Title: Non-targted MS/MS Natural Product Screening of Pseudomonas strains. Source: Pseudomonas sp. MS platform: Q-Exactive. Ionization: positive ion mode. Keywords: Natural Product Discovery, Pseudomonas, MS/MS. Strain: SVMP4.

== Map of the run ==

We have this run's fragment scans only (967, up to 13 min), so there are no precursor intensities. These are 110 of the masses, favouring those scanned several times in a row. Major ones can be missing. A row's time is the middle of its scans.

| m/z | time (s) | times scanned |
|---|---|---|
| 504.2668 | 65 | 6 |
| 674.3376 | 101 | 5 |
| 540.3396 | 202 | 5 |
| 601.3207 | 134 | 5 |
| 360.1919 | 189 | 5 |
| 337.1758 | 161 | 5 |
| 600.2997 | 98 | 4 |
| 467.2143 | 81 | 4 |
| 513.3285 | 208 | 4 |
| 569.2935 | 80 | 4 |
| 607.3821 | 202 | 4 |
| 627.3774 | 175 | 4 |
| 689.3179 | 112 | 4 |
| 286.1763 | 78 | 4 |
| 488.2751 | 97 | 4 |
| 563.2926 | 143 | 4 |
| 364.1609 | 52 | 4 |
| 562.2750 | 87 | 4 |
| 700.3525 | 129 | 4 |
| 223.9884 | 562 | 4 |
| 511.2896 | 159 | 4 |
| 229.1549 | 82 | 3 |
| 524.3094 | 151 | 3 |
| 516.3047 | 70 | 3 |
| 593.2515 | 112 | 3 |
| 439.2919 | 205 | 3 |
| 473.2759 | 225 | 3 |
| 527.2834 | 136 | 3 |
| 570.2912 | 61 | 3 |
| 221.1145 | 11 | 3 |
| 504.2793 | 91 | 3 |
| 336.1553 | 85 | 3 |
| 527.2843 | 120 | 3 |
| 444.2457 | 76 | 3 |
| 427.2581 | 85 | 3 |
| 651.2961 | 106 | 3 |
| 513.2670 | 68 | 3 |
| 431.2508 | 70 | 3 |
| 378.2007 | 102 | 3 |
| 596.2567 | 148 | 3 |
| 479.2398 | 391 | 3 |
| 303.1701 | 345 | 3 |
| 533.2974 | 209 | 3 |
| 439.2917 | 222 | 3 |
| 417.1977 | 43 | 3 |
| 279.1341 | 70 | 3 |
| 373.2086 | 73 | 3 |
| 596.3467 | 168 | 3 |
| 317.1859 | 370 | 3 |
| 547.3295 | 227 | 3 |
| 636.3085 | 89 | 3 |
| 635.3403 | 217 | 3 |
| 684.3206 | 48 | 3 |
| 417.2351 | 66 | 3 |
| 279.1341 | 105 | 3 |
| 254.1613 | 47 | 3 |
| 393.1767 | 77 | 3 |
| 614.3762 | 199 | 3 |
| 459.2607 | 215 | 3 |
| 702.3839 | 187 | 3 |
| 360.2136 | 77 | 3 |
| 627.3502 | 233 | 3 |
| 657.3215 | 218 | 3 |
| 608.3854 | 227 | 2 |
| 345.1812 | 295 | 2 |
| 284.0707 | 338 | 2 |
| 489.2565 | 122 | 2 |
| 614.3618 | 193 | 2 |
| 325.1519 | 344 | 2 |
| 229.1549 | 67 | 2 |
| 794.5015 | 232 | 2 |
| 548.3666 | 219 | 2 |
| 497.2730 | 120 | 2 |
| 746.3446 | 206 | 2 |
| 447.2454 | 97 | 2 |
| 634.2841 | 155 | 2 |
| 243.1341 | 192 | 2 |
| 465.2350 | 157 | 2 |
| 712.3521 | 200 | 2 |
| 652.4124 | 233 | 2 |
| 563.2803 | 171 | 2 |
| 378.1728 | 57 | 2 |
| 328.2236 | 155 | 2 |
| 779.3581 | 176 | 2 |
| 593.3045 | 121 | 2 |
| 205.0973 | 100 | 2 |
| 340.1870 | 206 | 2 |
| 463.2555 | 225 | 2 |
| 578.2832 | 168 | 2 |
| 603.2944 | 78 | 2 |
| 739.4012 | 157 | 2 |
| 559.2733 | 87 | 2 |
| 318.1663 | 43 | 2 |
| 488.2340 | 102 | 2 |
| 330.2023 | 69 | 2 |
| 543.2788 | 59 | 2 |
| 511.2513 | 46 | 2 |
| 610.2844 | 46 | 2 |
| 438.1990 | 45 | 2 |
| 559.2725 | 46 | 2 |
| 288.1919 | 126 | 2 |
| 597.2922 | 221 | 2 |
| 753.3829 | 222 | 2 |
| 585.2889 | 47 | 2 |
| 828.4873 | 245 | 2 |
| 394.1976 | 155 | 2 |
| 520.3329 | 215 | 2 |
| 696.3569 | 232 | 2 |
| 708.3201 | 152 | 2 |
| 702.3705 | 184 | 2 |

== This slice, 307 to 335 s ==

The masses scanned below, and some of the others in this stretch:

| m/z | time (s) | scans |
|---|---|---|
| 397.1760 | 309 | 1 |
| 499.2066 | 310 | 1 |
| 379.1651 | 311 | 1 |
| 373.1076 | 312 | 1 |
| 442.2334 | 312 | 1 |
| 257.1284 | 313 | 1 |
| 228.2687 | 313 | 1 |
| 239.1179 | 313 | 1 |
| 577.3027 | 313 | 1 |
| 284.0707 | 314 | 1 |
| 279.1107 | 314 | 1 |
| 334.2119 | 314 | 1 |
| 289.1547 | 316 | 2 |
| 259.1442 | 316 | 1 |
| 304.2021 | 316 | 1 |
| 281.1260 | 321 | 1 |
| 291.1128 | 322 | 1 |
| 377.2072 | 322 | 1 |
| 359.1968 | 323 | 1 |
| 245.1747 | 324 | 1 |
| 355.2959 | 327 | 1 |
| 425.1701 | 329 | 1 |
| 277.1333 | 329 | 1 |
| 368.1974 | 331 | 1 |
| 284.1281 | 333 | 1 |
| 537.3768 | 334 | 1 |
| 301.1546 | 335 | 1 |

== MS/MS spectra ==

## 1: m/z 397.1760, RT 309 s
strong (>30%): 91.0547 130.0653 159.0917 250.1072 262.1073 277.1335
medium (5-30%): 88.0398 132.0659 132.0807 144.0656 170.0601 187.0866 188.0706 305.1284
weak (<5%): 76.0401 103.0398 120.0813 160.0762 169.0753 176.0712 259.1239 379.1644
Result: Likely formula C22H24N2O5 ([M+H]+, ion C22H25N2O5+). Likely class: Carboxylic acids and derivatives.
Assigned peaks:
- 88.0398 C3H6NO2+
- 91.0547 C7H7+
- 130.0653 C9H8N+
- 132.0659 C5H10NO3+
- 132.0807 C9H10N+
- 144.0656 C6H10NO3+
- 159.0917 C10H11N2+
- 170.0601 C11H8NO+
- 187.0866 C11H11N2O+
- 188.0706 C11H10NO2+
- 250.1072 C13H16NO4+
- 262.1073 C14H16NO4+
- 277.1335 C18H17N2O+
- 305.1284 C19H17N2O2+ loss of C3H8O3
Possible structures for C22H24N2O5 [M+H]+ (probability):
- O=C(Cc1ccccc1)NC(Cc1c[nH]c2ccccc12)C(=O)OCC(O)CO (in silico) 19%
- none of these 81%

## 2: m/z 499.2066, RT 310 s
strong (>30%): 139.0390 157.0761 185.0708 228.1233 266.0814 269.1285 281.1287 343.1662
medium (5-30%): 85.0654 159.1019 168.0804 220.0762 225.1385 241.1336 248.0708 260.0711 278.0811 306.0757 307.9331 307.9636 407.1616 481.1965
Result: Precursor loses H2O to 481.1965. By mass alone: 159.1019 C8H15O3+, 157.0761 C10H9N2+, 139.0390 C7H7O3+, 85.0654 C5H9O+. Ranked ion formulas (unconfirmed): C26H31N2O8+ 0.17. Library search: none.

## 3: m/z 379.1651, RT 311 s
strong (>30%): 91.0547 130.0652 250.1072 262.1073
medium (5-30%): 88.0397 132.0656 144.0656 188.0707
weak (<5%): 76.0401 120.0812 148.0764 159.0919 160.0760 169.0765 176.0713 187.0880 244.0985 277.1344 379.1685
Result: Comes out with scan 1, and together they fit one molecule, C22H24N2O5, as [M+H]+ there and [M+H-H2O]+ here. That would make the ion C22H23N2O4+.
Assigned peaks:
- 76.0401 C2H6NO2+
- 88.0397 C3H6NO2+
- 91.0547 C7H7+
- 130.0652 C9H8N+
- 132.0656 C5H10NO3+
- 144.0656 C6H10NO3+
- 159.0919 C10H11N2+
- 188.0707 C11H10NO2+
- 250.1072 C13H16NO4+
- 262.1073 C14H16NO4+
- 277.1344 C18H17N2O+
- 379.1685 precursor

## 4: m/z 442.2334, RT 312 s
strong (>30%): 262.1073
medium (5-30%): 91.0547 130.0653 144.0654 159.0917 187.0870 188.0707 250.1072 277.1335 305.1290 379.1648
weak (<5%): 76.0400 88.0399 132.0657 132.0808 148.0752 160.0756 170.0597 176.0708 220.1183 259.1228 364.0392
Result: Ranked ion formulas (unconfirmed): C24H32N3O5+ 0.56. Top candidate: [M+H]+ of C24H31N3O5. Under C24H32N3O5+: assigned product ions: 379.1648 C22H23N2O4+, 277.1335 C18H17N2O+, 262.1073 C14H16NO4+, 250.1072 C13H16NO4+, 188.0707 C11H10NO2+, 187.0870 C11H11N2O+, 159.0917 C10H11N2+, 144.0654 C6H10NO3+, 132.0657 C5H10NO3+, 130.0653 C9H8N+, 91.0547 C7H7+. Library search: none.

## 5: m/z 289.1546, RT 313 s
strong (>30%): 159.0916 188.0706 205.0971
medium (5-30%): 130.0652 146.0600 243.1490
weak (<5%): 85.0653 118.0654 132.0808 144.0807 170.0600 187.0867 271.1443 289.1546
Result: Level 2: Trp-C5:0 | C16H20N2O3 | [M+H]+ | CCCCC(=O)NC(Cc1c[nH]c2ccccc12)C(=O)O.
Assigned peaks:
- 85.0653 C5H9O+
- 118.0654 C8H8N+
- 130.0652 C9H8N+ indolylmethyl (quinolinium)
- 132.0808 C9H10N+
- 144.0807 C10H10N+
- 146.0600 C9H8NO+
- 159.0916 C10H11N2+ tryptophan immonium
- 170.0600 C11H8NO+
- 187.0867 C11H11N2O+
- 188.0706 C11H10NO2+
- 205.0971 C11H13N2O2+ loss of C5H8O
- 243.1490 C15H19N2O+ loss of CH2O2
- 271.1443 C16H19N2O2+ loss of H2O
- 289.1546 precursor

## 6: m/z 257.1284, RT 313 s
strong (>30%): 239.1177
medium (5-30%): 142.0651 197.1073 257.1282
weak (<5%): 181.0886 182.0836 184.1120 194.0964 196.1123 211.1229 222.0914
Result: Composition C15H17N2O2+; not identified further.
Assigned peaks:
- 142.0651 C10H8N+
- 197.1073 C13H13N2+ loss of C2H4O2
- 239.1177 C15H15N2O+ loss of H2O
- 257.1282 precursor

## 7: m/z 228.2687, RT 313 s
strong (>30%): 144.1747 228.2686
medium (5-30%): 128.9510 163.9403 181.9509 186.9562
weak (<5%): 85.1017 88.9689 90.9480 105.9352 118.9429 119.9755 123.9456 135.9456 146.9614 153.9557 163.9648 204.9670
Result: Composition C15H34N+; not identified further. Likely class: Organonitrogen compounds.
Assigned peaks:
- 144.1747 C9H22N+ loss of C6H12
- 228.2686 precursor

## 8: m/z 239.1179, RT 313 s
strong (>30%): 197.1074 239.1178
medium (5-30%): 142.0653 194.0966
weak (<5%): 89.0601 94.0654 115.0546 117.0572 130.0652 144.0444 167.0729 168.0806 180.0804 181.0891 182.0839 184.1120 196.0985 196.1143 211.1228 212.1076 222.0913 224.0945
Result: Composition C15H15N2O+; not identified further.
Assigned peaks:
- 130.0652 C9H8N+
- 142.0653 C10H8N+ loss of C5H7NO
- 144.0444 C9H6NO+ loss of C6H9N
- 168.0806 C12H10N+ loss of C3H5NO
- 180.0804 C13H10N+ loss of C2H5NO
- 182.0839 C12H10N2+•
- 184.1120 C13H14N+ loss of C2HNO
- 194.0966 C14H12N+ loss of CH3NO
- 197.1074 C13H13N2+ loss of C2H2O
- 211.1228 C14H15N2+ loss of CO
- 222.0913 C15H12NO+ loss of NH3
- 239.1178 precursor

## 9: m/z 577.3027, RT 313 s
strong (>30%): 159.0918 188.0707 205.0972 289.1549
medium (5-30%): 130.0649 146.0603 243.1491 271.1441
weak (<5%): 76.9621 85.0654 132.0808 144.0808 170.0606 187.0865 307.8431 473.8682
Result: Comes out with scan 5, and together they fit one molecule, C16H20N2O3, as [M+H]+ there and [2M+H]+ here. Likely Trp-C5:0, CCCCC(=O)NC(Cc1c[nH]c2ccccc12)C(=O)O or a close isomer (C16H20N2O3, [2M+H]+). Likely class: Carboxylic acids and derivatives. This ion alone may not settle the call.
Assigned peaks:
- 130.0649 C9H8N+
- 146.0603 C9H8NO+
- 159.0918 C10H11N2+
- 188.0707 C11H10NO2+
- 205.0972 C11H13N2O2+
- 243.1491 C15H19N2O+
- 271.1441 C16H19N2O2+
- 289.1549 C16H21N2O3+

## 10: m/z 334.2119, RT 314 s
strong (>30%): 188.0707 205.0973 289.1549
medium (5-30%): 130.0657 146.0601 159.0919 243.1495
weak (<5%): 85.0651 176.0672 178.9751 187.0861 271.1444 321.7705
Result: Likely formula C18H24N2O3 ([M+NH4]+, ion C18H28N3O3+). Likely class: Carboxylic acids and derivatives.
Assigned peaks:
- 130.0657 C9H8N+
- 146.0601 C9H8NO+
- 159.0919 C10H11N2+
- 188.0707 C11H10NO2+
- 205.0973 C11H13N2O2+
- 243.1495 C15H19N2O+ loss of C3H9NO2
- 289.1549 C16H21N2O3+ loss of C2H7N
Possible structures for C18H24N2O3 [M+NH4]+ (probability):
- Trp-C7:0, CCCCCCC(=O)NC(Cc1c[nH]c2ccccc12)C(=O)O (in silico) 15%
- none of these 85%

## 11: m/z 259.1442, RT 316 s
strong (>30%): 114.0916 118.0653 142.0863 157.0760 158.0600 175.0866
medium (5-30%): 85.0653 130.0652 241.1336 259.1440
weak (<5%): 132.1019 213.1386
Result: Composition C15H19N2O2+; not identified further. Likely class: Indoles and derivatives.
Assigned peaks:
- 85.0653 C5H9O+
- 114.0916 C6H12NO+
- 118.0653 C8H8N+
- 130.0652 C9H8N+
- 142.0863 C7H12NO2+
- 157.0760 C10H9N2+
- 158.0600 C10H8NO+
- 175.0866 C10H11N2O+ loss of C5H8O
- 241.1336 C15H17N2O+ loss of H2O
- 259.1440 precursor

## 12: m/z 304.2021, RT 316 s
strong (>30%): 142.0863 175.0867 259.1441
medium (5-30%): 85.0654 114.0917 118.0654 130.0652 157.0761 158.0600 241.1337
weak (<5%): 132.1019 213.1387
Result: Best formula C17H25N3O2 as [M+H]+; not identified further.
Assigned peaks:
- 85.0654 C5H9O+
- 114.0917 C6H12NO+
- 118.0654 C8H8N+
- 130.0652 C9H8N+
- 142.0863 C7H12NO2+
- 157.0761 C10H9N2+
- 158.0600 C10H8NO+
- 175.0867 C10H11N2O+
- 241.1337 C15H17N2O+
- 259.1441 C15H19N2O2+ loss of C2H7N

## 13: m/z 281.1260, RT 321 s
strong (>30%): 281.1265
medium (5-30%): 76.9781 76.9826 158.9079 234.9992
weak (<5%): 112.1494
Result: Composition C15H18N2NaO2+; not identified further. This ion alone may not settle the call.

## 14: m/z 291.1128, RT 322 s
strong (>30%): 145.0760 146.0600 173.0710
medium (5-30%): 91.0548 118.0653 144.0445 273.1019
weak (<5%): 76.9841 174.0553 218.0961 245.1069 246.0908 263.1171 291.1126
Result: Composition C18H15N2O2+; not identified further.
Assigned peaks:
- 91.0548 C7H7+
- 118.0653 C8H8N+
- 144.0445 C9H6NO+
- 145.0760 C9H9N2+
- 146.0600 C9H8NO+
- 173.0710 C10H9N2O+
- 245.1069 C17H13N2+ loss of CH2O2
- 273.1019 C18H13N2O+ loss of H2O
- 291.1126 precursor

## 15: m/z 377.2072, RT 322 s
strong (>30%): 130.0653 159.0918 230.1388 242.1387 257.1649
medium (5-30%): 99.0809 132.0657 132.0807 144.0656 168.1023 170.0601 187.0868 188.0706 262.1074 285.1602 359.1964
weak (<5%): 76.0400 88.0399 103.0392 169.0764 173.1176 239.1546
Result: Likely formula C20H28N2O5 ([M+H]+, ion C20H29N2O5+). Likely class: Carboxylic acids and derivatives.
Assigned peaks:
- 99.0809 C6H11O+
- 130.0653 C9H8N+
- 132.0657 C5H10NO3+
- 132.0807 C9H10N+
- 144.0656 C6H10NO3+
- 159.0918 C10H11N2+
- 168.1023 C9H14NO2+
- 169.0764 C11H9N2+
- 170.0601 C11H8NO+
- 187.0868 C11H11N2O+
- 188.0706 C11H10NO2+
- 230.1388 C11H20NO4+
- 242.1387 C12H20NO4+
- 257.1649 C16H21N2O+
- 262.1074 C14H16NO4+
- 285.1602 C17H21N2O2+ loss of C3H8O3
- 359.1964 C20H27N2O4+ loss of H2O
Possible structures for C20H28N2O5 [M+H]+ (probability):
- CCCCCC(=O)NC(Cc1c[nH]c2ccccc12)C(=O)OCC(O)CO (in silico) 13%
- CC(C)CCC(=O)NC(Cc1c[nH]c2ccccc12)C(=O)OCC(O)CO (in silico) 4%
- none of these 83%

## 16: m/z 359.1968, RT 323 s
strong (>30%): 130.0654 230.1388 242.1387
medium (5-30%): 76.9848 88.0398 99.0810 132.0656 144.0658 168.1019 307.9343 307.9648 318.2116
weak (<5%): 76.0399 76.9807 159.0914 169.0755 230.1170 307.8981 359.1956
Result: Comes out with scan 15, and the two masses fit one molecule, C20H28N2O5, as [M+H]+ there and [M+H-H2O]+ here. So this ion is probably C20H27N2O4+.
Assigned peaks:
- 88.0398 C3H6NO2+
- 99.0810 C6H11O+
- 130.0654 C9H8N+
- 132.0656 C5H10NO3+
- 144.0658 C6H10NO3+
- 159.0914 C10H11N2+
- 168.1019 C9H14NO2+
- 230.1170 C14H16NO2+
- 230.1388 C11H20NO4+
- 242.1387 C12H20NO4+
- 359.1956 precursor
Possible structures for C20H26N2O4 [M+H]+ (probability):
- CCOC(=O)CN1CCC(C2(c3cc4ccccc4[nH]3)OCCO2)CC1 24%
- COC12CCC(OCC(=O)O)CC1N(Cc1cc3ccccc3[nH]1)CC2 8%
- none of these 68%

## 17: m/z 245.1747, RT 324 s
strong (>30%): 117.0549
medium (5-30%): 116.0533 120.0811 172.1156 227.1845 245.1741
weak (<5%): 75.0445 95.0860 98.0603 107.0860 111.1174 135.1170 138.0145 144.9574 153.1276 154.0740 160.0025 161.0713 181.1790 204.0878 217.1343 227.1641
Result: By mass alone: 117.0549 C5H9O3+. Ranked ion formulas (unconfirmed): C13H25O4+ 0.86. Top candidate: [M+H]+ of C13H24O4. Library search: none.

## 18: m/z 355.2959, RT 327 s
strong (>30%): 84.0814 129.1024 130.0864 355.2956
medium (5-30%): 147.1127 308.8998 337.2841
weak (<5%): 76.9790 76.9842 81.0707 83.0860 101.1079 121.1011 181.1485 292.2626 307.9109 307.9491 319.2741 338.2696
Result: A weak lead: FA 14:1 amide of lysine, C20H38N2O3, [M+H]+.
Assigned peaks:
- 84.0814 C5H10N+
- 129.1024 C6H13N2O+
- 130.0864 C6H12NO2+
- 147.1127 C6H15N2O2+
- 355.2956 precursor

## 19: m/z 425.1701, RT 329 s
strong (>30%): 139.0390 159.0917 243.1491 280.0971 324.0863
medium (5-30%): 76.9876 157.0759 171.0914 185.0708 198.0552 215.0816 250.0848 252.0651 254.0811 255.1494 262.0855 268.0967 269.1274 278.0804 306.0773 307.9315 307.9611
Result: By mass alone: 159.0917 C10H11N2+, 157.0759 C10H9N2+, 139.0390 C7H7O3+. Commonly read as 159.0917 (tryptophan immonium), though other structures fit. No confident formula. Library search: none.

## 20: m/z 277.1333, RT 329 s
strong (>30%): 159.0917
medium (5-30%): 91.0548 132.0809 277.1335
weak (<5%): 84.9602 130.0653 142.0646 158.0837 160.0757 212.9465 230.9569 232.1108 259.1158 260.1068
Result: Composition C18H17N2O+; not identified further.
Assigned peaks:
- 91.0548 C7H7+
- 132.0809 C9H10N+
- 159.0917 C10H11N2+
- 277.1335 precursor

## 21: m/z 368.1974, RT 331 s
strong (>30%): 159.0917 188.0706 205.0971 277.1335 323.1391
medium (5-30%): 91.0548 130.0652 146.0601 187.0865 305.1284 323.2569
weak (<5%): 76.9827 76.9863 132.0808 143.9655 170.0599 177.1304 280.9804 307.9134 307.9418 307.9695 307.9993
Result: Ion formula probably C21H26N3O3+.
Assigned peaks:
- 91.0548 C7H7+
- 130.0652 C9H8N+
- 132.0808 C9H10N+
- 146.0601 C9H8NO+
- 159.0917 C10H11N2+
- 187.0865 C11H11N2O+
- 188.0706 C11H10NO2+
- 205.0971 C11H13N2O2+
- 277.1335 C18H17N2O+ loss of C3H9NO2
- 305.1284 C19H17N2O2+
- 323.1391 C19H19N2O3+ loss of C2H7N

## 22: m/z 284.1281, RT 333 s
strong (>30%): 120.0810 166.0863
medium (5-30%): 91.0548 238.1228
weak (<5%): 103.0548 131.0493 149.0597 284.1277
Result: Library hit: O=C(Cc1ccccc1)NC(Cc1ccccc1)C(=O)O; C17H17NO3; [M+H]+.
Assigned peaks:
- 91.0548 C7H7+ benzyl/tropylium
- 103.0548 C8H7+
- 120.0810 C8H10N+ phenylalanine immonium
- 131.0493 C9H7O+
- 149.0597 C9H9O2+
- 166.0863 C9H12NO2+
- 238.1228 C16H16NO+ loss of CH2O2
- 284.1277 precursor

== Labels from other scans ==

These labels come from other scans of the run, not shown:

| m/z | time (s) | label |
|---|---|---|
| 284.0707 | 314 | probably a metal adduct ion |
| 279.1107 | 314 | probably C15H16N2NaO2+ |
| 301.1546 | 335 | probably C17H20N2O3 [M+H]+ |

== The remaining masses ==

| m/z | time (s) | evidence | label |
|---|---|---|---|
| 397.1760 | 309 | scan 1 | probably C22H24N2O5 [M+H]+ |
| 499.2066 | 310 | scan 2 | not assigned |
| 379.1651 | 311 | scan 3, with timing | probably [M+H-H2O]+ of the molecule that gives 397.1760 (C22H24N2O5) |
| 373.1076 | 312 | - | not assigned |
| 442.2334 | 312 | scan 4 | not assigned |
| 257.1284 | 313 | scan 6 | C15H17N2O2+ |
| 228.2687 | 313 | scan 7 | C15H34N+ |
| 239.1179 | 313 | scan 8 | C15H15N2O+ |
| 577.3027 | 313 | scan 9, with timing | probably [2M+H]+ of the molecule that gives 289.1547 (putatively Trp-C5:0) |
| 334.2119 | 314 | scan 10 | probably C18H24N2O3 [M+NH4]+ |
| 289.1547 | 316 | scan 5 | putatively Trp-C5:0, C16H20N2O3 [M+H]+ |
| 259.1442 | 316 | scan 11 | C15H19N2O2+ |
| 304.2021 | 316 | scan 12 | probably C17H25N3O2 [M+H]+ |
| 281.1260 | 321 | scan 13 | probably C15H18N2NaO2+ |
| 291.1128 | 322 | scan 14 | C18H15N2O2+ |
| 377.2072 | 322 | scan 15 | probably C20H28N2O5 [M+H]+ |
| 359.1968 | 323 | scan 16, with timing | probably [M+H-H2O]+ of the molecule that gives 377.2072 (C20H28N2O5) |
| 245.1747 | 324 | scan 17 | not assigned |
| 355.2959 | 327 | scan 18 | tentatively FA 14:1 amide of lysine, C20H38N2O3 [M+H]+ |
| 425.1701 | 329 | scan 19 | not assigned |
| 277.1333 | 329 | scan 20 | C18H17N2O+ |
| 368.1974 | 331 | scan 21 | tentatively C21H26N3O3+ |
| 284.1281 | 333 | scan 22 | putatively O=C(Cc1ccccc1)NC(Cc1ccccc1)C(=O)O, C17H17NO3 [M+H]+ |
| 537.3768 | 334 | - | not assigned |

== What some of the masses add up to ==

- At 309 s, 2 masses probably come from one molecule, C22H24N2O5: 397.1760 [M+H]+ and 379.1651 [M+H-H2O]+.
- At 316 s, 2 masses probably come from one molecule, putatively Trp-C5:0 (C16H20N2O3): 289.1547 [M+H]+ and 577.3027 [2M+H]+.
- At 322 s, 2 masses probably come from one molecule, C20H28N2O5: 377.2072 [M+H]+ and 359.1968 [M+H-H2O]+.